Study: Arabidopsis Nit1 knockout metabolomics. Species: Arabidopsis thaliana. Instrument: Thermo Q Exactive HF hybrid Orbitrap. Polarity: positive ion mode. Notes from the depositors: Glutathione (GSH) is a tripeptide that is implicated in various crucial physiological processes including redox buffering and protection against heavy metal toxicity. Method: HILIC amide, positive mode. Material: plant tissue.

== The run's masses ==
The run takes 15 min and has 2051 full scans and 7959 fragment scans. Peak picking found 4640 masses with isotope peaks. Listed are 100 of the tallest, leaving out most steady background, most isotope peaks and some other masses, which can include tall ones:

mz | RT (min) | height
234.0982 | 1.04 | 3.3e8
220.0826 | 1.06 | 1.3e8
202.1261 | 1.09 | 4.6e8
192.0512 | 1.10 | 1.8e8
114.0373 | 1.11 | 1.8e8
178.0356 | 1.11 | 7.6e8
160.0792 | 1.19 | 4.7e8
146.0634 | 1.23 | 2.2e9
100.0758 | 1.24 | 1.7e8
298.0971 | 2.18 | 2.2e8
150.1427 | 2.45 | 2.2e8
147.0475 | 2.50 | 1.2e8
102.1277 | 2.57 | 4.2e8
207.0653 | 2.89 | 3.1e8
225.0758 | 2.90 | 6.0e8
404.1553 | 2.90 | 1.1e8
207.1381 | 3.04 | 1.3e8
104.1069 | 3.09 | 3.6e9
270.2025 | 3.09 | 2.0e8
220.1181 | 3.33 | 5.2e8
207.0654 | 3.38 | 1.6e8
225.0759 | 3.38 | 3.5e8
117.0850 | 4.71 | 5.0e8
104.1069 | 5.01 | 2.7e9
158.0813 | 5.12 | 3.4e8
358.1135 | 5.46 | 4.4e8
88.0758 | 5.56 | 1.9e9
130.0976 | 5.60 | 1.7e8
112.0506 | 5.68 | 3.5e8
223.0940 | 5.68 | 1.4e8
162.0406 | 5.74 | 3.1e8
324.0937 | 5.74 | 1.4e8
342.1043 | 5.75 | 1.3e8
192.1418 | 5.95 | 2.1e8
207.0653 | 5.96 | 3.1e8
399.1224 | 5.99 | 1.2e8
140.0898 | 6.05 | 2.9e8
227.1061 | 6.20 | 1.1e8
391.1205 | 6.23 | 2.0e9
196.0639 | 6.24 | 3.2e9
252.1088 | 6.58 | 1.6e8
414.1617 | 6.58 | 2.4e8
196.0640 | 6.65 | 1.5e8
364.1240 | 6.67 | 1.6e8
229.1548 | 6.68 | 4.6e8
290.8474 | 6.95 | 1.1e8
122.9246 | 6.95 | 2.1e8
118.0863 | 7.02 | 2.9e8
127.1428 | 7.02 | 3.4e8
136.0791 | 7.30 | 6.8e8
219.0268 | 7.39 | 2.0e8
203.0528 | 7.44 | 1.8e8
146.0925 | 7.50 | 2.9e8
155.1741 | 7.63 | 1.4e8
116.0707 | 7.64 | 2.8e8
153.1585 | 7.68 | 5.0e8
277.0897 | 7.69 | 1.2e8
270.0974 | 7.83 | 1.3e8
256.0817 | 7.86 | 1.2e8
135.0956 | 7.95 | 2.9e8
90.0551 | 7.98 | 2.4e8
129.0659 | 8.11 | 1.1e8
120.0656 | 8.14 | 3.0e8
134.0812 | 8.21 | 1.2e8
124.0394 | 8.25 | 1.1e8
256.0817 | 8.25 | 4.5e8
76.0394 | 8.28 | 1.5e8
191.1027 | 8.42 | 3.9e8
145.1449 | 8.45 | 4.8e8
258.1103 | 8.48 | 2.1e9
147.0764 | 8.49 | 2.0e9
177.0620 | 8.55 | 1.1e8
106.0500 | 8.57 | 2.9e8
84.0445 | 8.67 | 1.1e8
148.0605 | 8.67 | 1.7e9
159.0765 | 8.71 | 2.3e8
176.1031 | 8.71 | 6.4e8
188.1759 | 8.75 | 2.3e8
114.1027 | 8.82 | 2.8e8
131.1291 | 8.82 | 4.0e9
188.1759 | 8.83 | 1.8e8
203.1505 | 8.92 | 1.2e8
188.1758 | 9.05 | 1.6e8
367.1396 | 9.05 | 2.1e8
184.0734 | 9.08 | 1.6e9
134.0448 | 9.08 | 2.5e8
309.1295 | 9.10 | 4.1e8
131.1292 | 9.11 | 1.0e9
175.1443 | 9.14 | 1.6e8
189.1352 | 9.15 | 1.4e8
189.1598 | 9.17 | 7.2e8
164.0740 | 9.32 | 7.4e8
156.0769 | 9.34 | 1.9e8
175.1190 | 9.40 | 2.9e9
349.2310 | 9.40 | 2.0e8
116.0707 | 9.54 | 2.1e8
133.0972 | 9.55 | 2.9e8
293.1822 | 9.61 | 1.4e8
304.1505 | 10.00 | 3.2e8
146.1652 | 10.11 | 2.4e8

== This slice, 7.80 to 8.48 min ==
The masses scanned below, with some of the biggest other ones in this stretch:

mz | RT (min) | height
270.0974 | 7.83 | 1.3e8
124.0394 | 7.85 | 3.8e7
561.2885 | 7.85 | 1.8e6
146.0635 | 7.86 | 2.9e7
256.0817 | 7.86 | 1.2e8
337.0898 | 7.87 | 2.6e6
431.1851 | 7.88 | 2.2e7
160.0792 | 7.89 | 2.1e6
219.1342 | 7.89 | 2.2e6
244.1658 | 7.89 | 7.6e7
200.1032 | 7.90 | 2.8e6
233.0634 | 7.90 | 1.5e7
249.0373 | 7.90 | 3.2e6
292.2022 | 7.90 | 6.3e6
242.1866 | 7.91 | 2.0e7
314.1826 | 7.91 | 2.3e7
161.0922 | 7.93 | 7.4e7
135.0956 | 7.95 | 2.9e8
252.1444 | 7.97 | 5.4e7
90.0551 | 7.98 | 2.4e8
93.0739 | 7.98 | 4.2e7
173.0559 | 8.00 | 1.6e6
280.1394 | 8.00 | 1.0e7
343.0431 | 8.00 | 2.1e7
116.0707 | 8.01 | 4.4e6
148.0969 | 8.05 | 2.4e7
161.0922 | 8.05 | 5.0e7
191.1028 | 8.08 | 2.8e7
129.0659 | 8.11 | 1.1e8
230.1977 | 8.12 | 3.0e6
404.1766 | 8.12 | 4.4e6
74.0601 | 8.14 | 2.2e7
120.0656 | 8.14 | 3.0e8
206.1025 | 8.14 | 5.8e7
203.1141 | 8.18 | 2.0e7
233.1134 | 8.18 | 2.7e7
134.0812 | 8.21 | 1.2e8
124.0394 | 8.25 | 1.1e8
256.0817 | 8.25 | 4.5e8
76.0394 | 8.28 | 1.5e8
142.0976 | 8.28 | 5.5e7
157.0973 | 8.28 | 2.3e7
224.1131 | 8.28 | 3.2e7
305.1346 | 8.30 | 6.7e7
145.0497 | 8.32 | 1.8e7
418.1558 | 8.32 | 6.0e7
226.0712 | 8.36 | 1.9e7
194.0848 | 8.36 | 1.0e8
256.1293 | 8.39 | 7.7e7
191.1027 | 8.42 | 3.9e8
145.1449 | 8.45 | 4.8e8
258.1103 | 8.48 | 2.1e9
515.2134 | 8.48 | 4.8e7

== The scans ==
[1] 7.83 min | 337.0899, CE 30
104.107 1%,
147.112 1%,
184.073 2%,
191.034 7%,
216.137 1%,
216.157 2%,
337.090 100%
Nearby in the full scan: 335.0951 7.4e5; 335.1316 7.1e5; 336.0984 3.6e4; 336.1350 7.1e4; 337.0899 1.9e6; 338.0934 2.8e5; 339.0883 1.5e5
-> The ion is C11H22KO9+. Another ion of the same compound would help confirm this.

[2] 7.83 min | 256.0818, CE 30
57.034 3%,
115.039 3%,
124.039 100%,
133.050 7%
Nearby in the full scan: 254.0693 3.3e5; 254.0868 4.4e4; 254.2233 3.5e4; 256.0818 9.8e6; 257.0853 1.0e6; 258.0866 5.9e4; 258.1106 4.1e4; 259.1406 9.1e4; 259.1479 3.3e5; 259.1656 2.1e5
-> Likely ribosylnicotinic acid, O=C([O-])c1ccc[n+](C2OC(CO)C(O)C2O)c1 (C11H14NO6, [M]+). Estimated probability 0.83. Likely class: Organooxygen compounds.
Ranked candidates for C11H13NO6 [M]+: ribosylnicotinic acid, O=C([O-])c1ccc[n+](C2OC(CO)C(O)C2O)c1 (83%); other (17%)
Assigned peaks: 124.039: C6H6NO2+; 133.050: C5H9O4+

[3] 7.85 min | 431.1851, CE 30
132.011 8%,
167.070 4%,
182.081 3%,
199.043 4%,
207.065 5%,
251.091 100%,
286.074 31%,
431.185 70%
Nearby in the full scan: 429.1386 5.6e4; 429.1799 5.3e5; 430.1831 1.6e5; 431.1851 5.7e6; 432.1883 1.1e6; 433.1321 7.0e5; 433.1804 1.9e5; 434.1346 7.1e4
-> Candidate ion formulas, none certain: C19H31N2O7S+, score 0.87. Assuming C19H31N2O7S+: peaks explained: 286.074 C12H16NO5S+, 251.091 C13H15O5+, 207.065 C11H11O4+, 199.043 C9H11O3S+, 167.070 C9H11O3+, 132.011 C4H6NO2S+.

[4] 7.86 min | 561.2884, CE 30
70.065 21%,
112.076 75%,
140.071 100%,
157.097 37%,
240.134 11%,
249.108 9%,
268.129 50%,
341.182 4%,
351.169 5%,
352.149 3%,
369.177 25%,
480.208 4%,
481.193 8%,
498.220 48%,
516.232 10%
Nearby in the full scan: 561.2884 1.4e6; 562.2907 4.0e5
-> Candidate ion formulas, none certain: C23H41N6O10+, score 0.18. By mass alone: 157.097 C7H13N2O2+, 140.071 C7H10NO2+, 112.076 C6H10NO+, 70.065 C4H8N+. Often a marker: 70.065 (proline immonium); isomers are possible.

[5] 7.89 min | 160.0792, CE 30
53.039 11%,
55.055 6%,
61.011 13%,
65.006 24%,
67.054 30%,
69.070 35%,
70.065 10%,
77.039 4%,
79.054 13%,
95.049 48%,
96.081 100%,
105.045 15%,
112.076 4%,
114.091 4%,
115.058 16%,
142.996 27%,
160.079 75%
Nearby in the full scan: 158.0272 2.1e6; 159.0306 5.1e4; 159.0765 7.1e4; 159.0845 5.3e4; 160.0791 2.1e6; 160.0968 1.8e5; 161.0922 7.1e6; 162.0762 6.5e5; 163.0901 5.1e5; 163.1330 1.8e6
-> [M+H]+ of C7H13NOS; best candidate, uncertain: 6-methylsulfinylhexanenitrile, C[S+]([O-])CCCCCC#N. Estimated probability 0.51.
Ranked candidates for C7H13NOS [M+H]+: 6-methylsulfinylhexanenitrile, C[S+]([O-])CCCCCC#N (51%); 6-(methylthio)hexanenitrile oxide, CSCCCCCC#[N+][O-] (7%); other (42%)
Assigned peaks: 53.039: C4H5+; 55.055: C4H7+; 61.011: C2H5S+; 65.006: CH5OS+; 67.054: C5H7+; 69.070: C5H9+; 70.065: C4H8N+; 79.054: C6H7+; 95.049: C6H7O+; 96.081: C6H10N+; 114.091: C6H12NO+; 115.058: C6H11S+; 160.079: C7H14NOS+ precursor

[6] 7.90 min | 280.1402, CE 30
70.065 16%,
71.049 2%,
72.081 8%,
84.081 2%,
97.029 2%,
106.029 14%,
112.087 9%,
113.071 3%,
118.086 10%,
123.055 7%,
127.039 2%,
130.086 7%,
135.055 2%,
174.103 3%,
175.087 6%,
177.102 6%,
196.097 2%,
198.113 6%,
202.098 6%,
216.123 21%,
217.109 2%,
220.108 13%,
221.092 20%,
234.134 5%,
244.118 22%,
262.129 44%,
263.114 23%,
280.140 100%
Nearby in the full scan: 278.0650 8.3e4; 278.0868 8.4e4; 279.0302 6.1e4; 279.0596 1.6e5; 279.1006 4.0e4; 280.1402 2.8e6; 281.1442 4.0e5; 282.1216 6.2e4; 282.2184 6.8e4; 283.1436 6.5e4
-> Tentative composition C11H22NO7+. Another ion of the same compound would help confirm this. Estimated probability 0.65.
Assigned peaks: 70.065: C4H8N+; 71.049: C4H7O+; 72.081: C4H10N+; 84.081: C5H10N+; 97.029: C5H5O2+; 106.029: C6H4NO+; 118.086: C5H12NO2+; 127.039: C6H7O3+; 130.086: C6H12NO2+; 198.113: C10H16NO3+; 216.123: C10H18NO4+; 234.134: C10H20NO5+; 244.118: C11H18NO5+; 262.129: C11H20NO6+; 280.140: C11H22NO7+ precursor

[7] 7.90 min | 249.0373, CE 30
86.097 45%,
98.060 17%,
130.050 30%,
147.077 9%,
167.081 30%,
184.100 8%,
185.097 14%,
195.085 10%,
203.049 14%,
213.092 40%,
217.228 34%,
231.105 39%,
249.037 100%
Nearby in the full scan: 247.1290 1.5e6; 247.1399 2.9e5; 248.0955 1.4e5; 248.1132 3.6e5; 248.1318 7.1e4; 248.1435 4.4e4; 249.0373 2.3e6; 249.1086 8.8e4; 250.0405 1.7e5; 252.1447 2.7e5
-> By mass alone: 130.050 C5H8NO3+, 98.060 C5H8NO+.

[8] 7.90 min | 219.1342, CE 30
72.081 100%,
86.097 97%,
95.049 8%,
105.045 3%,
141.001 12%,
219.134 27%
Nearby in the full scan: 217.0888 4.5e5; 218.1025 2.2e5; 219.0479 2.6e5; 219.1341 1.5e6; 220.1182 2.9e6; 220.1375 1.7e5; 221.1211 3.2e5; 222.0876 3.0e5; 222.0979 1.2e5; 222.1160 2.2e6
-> The ion is C9H19N2O4+. Estimated probability 1.00.
Assigned peaks: 72.081: C4H10N+; 86.097: C5H12N+; 95.049: C6H7O+; 219.134: C9H19N2O4+ precursor

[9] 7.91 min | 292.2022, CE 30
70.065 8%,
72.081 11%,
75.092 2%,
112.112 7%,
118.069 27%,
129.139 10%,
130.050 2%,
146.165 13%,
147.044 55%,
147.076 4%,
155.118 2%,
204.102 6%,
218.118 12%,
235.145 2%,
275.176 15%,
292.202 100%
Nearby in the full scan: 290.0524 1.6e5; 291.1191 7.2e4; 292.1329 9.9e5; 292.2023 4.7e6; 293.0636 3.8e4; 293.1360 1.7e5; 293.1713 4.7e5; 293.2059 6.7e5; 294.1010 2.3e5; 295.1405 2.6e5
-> [M+H]+ of C16H25N3O2; best candidate, uncertain: p-Coumaroyl spermidine, NCCCNCCCCNC(=O)C=Cc1ccc(O)cc1. Estimated probability 0.53.
Ranked candidates for C16H25N3O2 [M+H]+: p-Coumaroyl spermidine, NCCCNCCCCNC(=O)C=Cc1ccc(O)cc1 (53%); NCCCCNCCCNC(=O)C=Cc1ccc(O)cc1 (in silico) (4%); other (43%)
Assigned peaks: 70.065: C4H8N+; 72.081: C4H10N+; 112.112: C7H14N+; 129.139: C7H17N2+; 146.165: C7H20N3+; 147.044: C9H7O2+; 204.102: C12H14NO2+; 218.118: C13H16NO2+; 275.176: C16H23N2O2+; 292.202: C16H26N3O2+ precursor

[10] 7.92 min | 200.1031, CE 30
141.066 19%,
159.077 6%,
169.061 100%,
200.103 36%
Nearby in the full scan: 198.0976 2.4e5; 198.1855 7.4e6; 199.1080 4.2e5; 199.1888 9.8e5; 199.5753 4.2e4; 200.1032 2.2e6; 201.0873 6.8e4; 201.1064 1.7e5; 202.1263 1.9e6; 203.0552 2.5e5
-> The ion is C8H14N3O3+. Estimated probability 0.99.
Assigned peaks: 141.066: C6H9N2O2+; 159.077: C6H11N2O3+; 169.061: C7H9N2O3+; 200.103: C8H14N3O3+ precursor

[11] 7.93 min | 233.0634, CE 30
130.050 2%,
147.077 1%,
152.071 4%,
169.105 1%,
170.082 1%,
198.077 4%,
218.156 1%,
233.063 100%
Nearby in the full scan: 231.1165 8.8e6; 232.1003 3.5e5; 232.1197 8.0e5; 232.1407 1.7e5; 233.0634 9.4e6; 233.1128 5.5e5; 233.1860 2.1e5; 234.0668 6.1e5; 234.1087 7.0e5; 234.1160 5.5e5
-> The ion is C7H14NaO7+. Another ion of the same compound would help confirm this.

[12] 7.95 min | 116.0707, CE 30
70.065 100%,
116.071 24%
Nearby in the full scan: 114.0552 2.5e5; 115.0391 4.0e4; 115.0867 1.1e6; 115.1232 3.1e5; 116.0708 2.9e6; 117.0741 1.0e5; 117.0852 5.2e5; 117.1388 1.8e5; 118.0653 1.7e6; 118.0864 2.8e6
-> Ion C5H10NO2+, likely [M+H]+ of C5H9NO2; structure open. This scan alone may not settle the call. Estimated probability 0.73.
Ranked candidates for C5H9NO2 [M+H]+: Proline, O=C(O)C1CCCN1 (32%); other (68%)
Assigned peaks: 70.065: C4H8N+; 116.071: C5H10NO2+ precursor

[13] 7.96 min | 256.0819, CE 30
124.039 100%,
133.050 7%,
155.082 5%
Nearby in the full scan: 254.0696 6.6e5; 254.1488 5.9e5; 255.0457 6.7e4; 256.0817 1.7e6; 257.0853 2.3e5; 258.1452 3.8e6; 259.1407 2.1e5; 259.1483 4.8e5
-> Likely ribosylnicotinic acid, O=C([O-])c1ccc[n+](C2OC(CO)C(O)C2O)c1 (C11H14NO6, [M]+). Estimated probability 0.82.
Ranked candidates for C11H13NO6 [M]+: ribosylnicotinic acid, O=C([O-])c1ccc[n+](C2OC(CO)C(O)C2O)c1 (82%); other (18%)
Assigned peaks: 124.039: C6H6NO2+; 133.050: C5H9O4+

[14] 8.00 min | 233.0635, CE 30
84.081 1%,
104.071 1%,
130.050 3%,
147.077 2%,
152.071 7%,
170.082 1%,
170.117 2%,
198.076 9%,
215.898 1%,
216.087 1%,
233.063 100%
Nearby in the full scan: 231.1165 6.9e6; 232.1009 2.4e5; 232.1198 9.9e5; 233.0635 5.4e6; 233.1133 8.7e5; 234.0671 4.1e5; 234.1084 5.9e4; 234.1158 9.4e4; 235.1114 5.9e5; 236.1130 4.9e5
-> By mass alone: 130.050 C5H8NO3+.

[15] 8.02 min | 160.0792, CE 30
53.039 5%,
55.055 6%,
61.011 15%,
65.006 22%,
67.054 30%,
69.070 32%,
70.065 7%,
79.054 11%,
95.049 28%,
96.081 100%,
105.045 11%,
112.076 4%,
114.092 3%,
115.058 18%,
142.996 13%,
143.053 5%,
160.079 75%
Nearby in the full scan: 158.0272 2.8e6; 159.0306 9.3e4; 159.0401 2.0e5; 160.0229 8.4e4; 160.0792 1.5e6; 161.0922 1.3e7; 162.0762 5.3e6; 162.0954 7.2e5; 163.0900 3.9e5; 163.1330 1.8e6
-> [M+H]+ of C7H13NOS; best candidate, uncertain: 6-methylsulfinylhexanenitrile, C[S+]([O-])CCCCCC#N. Estimated probability 0.50.
Ranked candidates for C7H13NOS [M+H]+: 6-methylsulfinylhexanenitrile, C[S+]([O-])CCCCCC#N (50%); 6-(methylthio)hexanenitrile oxide, CSCCCCCC#[N+][O-] (7%); other (43%)
Assigned peaks: 53.039: C4H5+; 55.055: C4H7+; 61.011: C2H5S+; 65.006: CH5OS+; 67.054: C5H7+; 69.070: C5H9+; 70.065: C4H8N+; 79.054: C6H7+; 95.049: C6H7O+; 96.081: C6H10N+; 115.058: C6H11S+; 143.053: C7H11OS+; 160.079: C7H14NOS+ precursor

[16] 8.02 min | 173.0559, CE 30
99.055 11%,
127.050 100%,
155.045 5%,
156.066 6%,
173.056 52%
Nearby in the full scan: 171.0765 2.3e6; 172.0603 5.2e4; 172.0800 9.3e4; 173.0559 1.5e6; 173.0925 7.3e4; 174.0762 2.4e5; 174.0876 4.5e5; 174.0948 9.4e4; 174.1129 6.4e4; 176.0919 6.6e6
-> Ion C6H9N2O4+, likely [M+H]+ of C6H8N2O4; structure open. Estimated probability 0.91.
Assigned peaks: 99.055: C4H7N2O+; 127.050: C5H7N2O2+; 155.045: C6H7N2O3+; 173.056: C6H9N2O4+ precursor

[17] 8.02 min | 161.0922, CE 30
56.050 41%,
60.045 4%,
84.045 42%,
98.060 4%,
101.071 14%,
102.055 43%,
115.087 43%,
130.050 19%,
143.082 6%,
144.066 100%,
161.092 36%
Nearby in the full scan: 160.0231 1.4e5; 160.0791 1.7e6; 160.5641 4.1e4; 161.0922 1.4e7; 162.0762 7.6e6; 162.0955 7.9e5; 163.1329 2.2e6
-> [M+H]+ of C6H12N2O3; best candidate, uncertain: N5-methylglutamine, CNC(=O)CCC(N)C(=O)O. Estimated probability 0.67.
Ranked candidates for C6H12N2O3 [M+H]+: N5-methylglutamine, CNC(=O)CCC(N)C(=O)O (67%); other (33%)
Assigned peaks: 56.050: C3H6N+; 60.045: C2H6NO+; 84.045: C4H6NO+; 101.071: C4H9N2O+; 102.055: C4H8NO2+; 115.087: C5H11N2O+; 130.050: C5H8NO3+; 143.082: C6H11N2O2+; 144.066: C6H10NO3+; 161.092: C6H13N2O3+ precursor

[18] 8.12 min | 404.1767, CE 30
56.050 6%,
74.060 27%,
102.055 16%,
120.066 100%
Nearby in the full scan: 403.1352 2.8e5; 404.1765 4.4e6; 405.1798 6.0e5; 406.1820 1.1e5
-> Tentative composition C14H30NO12+. Estimated probability 0.67. Likely class: Carboxylic acids and derivatives.
Assigned peaks: 56.050: C3H6N+; 74.060: C3H8NO+; 102.055: C4H8NO2+; 120.066: C4H10NO3+

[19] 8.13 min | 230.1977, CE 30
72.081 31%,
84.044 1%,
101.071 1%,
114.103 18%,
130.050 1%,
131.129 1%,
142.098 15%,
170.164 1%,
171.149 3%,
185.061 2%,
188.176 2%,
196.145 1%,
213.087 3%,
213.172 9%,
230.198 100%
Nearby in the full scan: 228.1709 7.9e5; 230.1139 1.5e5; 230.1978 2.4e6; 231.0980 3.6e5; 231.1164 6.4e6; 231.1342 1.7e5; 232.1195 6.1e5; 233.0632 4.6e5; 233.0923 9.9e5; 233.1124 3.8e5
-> Ion C10H24N5O+, likely [M+H]+ of C10H23N5O; structure open. Estimated probability 0.95.
Ranked candidates for C10H23N5O [M+H]+: CC(C)C(N)C(=O)NCCCCNC(=N)N (in silico) (15%); CC(C)C(NC(=O)C(N)CCCN)C(=N)N (4%); N=C(NCCCCN)NCCCCNC=O (in silico) (3%); other (78%)
Assigned peaks: 72.081: C4H10N+; 84.044: C4H6NO+; 114.103: C5H12N3+; 142.098: C6H12N3O+; 170.164: C9H20N3+; 171.149: C9H19N2O+; 188.176: C9H22N3O+; 213.172: C10H21N4O+; 230.198: C10H24N5O+ precursor

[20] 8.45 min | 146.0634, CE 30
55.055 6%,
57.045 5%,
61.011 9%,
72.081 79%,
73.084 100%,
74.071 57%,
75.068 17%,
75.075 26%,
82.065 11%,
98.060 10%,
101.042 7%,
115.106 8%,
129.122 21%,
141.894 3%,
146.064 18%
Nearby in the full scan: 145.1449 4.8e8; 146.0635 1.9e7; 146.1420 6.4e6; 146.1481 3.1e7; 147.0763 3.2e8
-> The ion is C6H12NOS+. The spectrum may be mixed.

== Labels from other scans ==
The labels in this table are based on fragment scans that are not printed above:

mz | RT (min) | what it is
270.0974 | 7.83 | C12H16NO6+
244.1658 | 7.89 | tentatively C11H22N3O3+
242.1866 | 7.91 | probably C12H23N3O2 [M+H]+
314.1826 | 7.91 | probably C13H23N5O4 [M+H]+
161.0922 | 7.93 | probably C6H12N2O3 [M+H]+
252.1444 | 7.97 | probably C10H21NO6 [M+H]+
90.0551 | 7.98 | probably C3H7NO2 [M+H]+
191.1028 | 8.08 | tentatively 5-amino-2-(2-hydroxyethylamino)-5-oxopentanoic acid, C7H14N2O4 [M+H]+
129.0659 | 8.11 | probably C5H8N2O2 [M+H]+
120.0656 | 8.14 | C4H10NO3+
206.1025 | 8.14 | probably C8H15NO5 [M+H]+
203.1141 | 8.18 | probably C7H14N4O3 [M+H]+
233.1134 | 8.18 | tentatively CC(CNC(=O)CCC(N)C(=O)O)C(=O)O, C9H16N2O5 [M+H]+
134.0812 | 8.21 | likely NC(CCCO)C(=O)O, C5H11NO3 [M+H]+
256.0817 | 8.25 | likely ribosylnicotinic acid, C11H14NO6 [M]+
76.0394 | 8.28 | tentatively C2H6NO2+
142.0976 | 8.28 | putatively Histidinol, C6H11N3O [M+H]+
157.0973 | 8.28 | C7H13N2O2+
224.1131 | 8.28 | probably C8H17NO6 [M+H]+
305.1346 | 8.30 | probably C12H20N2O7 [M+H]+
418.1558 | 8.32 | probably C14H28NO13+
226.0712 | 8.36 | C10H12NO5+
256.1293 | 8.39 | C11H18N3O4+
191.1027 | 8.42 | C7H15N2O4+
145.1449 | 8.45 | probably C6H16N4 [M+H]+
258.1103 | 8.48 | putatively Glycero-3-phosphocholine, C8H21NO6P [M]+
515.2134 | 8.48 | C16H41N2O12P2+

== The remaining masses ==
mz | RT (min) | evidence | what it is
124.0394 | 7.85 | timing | probably an in-source fragment of the molecule that gives 256.0817 (likely ribosylnicotinic acid)
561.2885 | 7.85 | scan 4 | unlabelled
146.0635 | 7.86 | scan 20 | probably C6H12NOS+ (the spectrum may be mixed)
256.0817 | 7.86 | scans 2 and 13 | likely ribosylnicotinic acid, C11H14NO6 [M]+
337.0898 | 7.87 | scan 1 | probably C11H22KO9+
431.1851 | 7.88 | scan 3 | unlabelled
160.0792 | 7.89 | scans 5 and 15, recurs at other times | tentatively 6-methylsulfinylhexanenitrile, C7H13NOS [M+H]+ (perhaps background, or a peak's tail)
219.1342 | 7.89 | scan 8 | C9H19N2O4+
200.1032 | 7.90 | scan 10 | C8H14N3O3+
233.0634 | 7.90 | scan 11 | probably C7H14NaO7+
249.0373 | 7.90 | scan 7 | unlabelled
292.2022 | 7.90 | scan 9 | tentatively p-Coumaroyl spermidine, C16H25N3O2 [M+H]+
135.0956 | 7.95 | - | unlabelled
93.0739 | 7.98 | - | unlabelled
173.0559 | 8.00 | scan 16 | probably C6H8N2O4 [M+H]+
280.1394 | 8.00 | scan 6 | tentatively C11H22NO7+
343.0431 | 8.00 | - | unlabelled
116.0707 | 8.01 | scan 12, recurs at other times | probably C5H9NO2 [M+H]+ (perhaps background, or a peak's tail)
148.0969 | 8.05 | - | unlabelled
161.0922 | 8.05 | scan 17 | tentatively N5-methylglutamine, C6H12N2O3 [M+H]+
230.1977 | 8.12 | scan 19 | probably C10H23N5O [M+H]+
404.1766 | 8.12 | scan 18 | tentatively C14H30NO12+
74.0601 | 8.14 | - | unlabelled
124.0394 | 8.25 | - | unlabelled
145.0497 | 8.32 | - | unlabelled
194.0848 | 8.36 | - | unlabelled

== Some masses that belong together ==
- At 7.86 min, 2 masses probably come from one molecule, likely ribosylnicotinic acid (C11H14NO6): 256.0817 [M]+ and 124.0394 fragment.